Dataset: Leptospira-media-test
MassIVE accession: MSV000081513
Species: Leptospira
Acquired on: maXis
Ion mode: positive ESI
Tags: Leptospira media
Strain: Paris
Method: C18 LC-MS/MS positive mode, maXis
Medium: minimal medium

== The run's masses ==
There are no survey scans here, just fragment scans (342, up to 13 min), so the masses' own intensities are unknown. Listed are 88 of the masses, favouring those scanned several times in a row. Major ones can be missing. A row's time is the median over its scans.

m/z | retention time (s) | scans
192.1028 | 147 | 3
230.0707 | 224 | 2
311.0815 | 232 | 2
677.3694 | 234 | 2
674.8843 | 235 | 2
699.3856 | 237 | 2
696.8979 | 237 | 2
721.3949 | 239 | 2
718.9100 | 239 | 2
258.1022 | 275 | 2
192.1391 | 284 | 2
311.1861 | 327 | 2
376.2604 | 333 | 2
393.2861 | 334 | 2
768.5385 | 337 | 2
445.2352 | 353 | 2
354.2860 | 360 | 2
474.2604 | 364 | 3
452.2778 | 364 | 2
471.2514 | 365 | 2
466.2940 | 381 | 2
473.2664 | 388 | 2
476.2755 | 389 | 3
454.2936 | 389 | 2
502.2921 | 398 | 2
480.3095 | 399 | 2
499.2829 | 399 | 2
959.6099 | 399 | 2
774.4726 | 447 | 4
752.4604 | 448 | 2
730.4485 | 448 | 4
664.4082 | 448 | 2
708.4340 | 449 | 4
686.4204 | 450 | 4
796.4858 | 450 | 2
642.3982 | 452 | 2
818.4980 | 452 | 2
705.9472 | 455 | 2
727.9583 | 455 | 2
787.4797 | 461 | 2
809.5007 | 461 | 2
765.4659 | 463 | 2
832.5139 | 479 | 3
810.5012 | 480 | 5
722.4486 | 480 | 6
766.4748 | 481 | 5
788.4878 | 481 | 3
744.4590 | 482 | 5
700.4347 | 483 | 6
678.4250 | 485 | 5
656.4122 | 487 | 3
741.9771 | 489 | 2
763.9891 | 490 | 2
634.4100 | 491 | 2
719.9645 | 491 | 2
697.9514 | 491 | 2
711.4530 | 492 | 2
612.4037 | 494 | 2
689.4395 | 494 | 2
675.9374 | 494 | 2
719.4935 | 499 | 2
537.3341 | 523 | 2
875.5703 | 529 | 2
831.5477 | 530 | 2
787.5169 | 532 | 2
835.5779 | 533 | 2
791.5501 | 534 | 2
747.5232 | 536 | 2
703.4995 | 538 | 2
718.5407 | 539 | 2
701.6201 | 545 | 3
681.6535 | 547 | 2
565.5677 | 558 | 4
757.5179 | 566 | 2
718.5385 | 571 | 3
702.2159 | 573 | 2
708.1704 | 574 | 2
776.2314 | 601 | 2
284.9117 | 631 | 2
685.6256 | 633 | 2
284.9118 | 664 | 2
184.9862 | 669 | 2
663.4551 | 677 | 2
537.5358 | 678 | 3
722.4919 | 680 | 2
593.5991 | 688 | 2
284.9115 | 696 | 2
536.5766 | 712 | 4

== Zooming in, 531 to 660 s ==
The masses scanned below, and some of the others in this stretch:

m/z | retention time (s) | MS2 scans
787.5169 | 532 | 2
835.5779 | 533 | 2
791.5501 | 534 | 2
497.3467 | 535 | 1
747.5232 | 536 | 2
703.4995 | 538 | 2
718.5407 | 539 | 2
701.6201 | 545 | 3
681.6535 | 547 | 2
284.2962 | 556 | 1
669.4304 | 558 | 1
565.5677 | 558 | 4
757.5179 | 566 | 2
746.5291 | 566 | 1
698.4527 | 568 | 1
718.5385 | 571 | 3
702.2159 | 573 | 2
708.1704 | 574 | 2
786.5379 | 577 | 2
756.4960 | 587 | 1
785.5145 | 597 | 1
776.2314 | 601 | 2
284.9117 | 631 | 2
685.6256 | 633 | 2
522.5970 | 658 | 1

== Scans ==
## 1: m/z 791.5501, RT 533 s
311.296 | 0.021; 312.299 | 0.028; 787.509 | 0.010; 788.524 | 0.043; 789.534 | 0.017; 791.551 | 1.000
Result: Ion formula probably C40H80NaO13+. Another ion of the same compound would help confirm this.

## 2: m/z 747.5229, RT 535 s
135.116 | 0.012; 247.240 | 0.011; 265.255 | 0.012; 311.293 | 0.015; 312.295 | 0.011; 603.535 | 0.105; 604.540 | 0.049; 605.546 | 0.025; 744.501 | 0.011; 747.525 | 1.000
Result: [M+Na]+ of C38H76O12; a weak lead is CCCCCCCCCCCCCCCCCC(=O)OCCOCCOCCOCCOCCOCCOCCOCCOCCOCCO or something close to it. Another ion of the same compound would help confirm this.
Annotated peaks:
  747.525 C38H76NaO12+ precursor
  265.255 C18H33O+

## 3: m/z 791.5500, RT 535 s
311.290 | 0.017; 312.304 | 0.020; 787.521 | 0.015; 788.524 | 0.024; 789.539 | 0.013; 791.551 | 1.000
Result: Composition C40H80NaO13+; not identified further. Another ion of the same compound would help confirm this.

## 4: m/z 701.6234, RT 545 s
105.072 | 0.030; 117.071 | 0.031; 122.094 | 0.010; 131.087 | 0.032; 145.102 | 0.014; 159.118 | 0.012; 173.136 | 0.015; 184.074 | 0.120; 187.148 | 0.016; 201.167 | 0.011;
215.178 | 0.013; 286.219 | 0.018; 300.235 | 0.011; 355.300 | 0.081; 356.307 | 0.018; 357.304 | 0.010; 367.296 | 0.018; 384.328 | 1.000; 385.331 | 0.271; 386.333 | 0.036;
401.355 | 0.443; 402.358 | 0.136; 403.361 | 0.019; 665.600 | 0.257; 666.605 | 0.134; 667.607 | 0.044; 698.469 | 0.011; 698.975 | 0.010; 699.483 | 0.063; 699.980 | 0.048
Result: Ion formula probably C44H81N2O4+.
Chance of each structure for C44H80N2O4 [M+H]+:
  CCCCCCC(O)CCCCCCCCCCC(=O)NCc1cccc(CNC(=O)CCCCCCCCCCC(O)CCCCCC)c1 (0.28)
  CCCCCCC(O)CCCCCCCCCCC(=O)NCc1ccc(CNC(=O)CCCCCCCCCCC(O)CCCCCC)cc1 (0.17)
  CCCCCCCC(O)CCCCCCCCCC(=O)NCc1cccc(CNC(=O)CCCCCCCCCC(O)CCCCCCC)c1 (0.03)
  something else (0.52)
Annotated peaks:
  666.605 C44H78N2O2+•
  665.600 C44H77N2O2+
  401.355 C26H45N2O+
  384.328 C26H42NO+
  355.300 C25H39O+

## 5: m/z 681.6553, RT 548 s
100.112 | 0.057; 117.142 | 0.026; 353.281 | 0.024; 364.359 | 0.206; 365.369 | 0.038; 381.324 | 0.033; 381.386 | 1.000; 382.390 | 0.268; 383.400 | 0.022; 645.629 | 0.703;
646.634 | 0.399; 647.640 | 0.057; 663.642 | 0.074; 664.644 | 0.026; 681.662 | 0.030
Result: [M+H]+ of C42H84N2O4; a weak lead is CCCCCCC(O)CCCCCCCCCCC(=O)NCCCCCCNC(=O)CCCCCCCCCCC(O)CCCCCC or something close to it.
Annotated peaks:
  663.642 C42H83N2O3+
  645.629 C42H81N2O2+
  381.386 C24H49N2O+
  364.359 C24H46NO+
  100.112 C6H14N+

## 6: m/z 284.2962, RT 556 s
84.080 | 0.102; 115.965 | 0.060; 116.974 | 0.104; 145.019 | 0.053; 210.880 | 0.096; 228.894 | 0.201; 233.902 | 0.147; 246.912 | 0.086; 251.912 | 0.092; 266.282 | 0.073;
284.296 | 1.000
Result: Composition C18H38NO+; not identified further. A better scan would help confirm this.

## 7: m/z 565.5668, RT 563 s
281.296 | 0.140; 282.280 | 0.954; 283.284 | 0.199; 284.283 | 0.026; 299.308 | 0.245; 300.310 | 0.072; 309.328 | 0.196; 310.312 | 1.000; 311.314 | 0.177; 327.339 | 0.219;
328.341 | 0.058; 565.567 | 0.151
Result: [M+H]+ of C36H72N2O2; probably N-[2-(hexadecanoylamino)ethyl]octadecanamide, CCCCCCCCCCCCCCCCCC(=O)NCCNC(=O)CCCCCCCCCCCCCCC or a near isomer.
Annotated peaks:
  565.567 C36H73N2O2+ precursor
  327.339 C20H43N2O+
  310.312 C20H40NO+
  309.328 C20H41N2+
  299.308 C18H39N2O+
  282.280 C18H36NO+
  281.296 C18H37N2+

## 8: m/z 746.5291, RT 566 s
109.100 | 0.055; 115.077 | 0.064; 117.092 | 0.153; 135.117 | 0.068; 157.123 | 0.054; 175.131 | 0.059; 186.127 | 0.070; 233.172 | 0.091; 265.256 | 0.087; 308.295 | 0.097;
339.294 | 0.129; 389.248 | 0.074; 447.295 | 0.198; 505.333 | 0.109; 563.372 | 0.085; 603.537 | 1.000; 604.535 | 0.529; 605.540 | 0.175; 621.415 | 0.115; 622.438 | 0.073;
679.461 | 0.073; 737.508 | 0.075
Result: By mass alone: 135.117 C10H15+, 117.092 C6H13O2+.

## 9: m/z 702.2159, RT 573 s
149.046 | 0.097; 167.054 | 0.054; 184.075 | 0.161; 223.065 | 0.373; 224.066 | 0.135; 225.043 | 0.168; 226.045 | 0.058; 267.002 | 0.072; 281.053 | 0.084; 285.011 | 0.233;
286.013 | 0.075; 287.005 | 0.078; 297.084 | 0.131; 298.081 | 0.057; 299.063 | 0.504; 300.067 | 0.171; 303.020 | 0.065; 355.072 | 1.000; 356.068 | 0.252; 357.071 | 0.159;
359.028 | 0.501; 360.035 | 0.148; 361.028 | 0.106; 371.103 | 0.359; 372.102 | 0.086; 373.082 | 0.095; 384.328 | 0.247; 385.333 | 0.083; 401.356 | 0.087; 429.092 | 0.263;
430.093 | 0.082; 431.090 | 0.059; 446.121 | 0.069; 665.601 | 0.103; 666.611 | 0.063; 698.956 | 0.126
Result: Reads as siloxane background ion.

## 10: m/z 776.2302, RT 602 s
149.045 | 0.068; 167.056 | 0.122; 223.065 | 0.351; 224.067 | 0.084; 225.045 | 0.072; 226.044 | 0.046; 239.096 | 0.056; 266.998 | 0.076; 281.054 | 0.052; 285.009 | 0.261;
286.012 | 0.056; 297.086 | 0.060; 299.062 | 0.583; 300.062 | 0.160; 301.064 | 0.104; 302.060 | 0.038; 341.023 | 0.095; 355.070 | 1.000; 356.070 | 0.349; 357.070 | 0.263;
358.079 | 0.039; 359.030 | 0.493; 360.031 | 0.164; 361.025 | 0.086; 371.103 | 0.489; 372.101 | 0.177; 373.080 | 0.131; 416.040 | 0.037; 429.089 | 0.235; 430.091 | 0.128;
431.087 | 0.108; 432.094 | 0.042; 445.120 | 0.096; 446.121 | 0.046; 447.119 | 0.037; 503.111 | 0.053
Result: Reads as siloxane background ion.

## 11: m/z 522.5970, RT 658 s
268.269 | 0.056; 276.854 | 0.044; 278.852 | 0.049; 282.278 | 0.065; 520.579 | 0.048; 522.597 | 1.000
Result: Ion formula probably C36H76N+.

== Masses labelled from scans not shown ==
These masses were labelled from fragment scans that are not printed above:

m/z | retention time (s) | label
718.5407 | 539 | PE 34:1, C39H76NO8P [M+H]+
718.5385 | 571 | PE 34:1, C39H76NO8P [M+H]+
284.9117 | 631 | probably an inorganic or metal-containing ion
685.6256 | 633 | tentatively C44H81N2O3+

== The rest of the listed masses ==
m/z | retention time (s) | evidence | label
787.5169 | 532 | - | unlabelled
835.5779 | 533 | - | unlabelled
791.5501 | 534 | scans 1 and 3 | tentatively C40H80NaO13+
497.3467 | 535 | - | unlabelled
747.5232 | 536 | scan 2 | tentatively CCCCCCCCCCCCCCCCCC(=O)OCCOCCOCCOCCOCCOCCOCCOCCOCCOCCO or an isomer, C38H76O12 [M+Na]+, usually a lab contaminant
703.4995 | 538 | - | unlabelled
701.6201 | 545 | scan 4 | tentatively C44H81N2O4+
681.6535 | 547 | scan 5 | tentatively CCCCCCC(O)CCCCCCCCCCC(=O)NCCCCCCNC(=O)CCCCCCCCCCC(O)CCCCCC or an isomer, C42H84N2O4 [M+H]+, usually a lab contaminant
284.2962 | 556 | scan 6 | probably C18H38NO+
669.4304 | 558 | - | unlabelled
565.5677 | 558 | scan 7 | likely N-[2-(hexadecanoylamino)ethyl]octadecanamide or an isomer, C36H72N2O2 [M+H]+, usually a lab contaminant
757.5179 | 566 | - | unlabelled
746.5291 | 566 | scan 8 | unlabelled
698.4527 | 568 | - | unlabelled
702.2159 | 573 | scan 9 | probably a siloxane background ion
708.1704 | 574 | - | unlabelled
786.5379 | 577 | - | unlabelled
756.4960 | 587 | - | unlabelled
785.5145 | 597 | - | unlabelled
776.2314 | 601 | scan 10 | probably a siloxane background ion
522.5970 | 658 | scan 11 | tentatively C36H76N+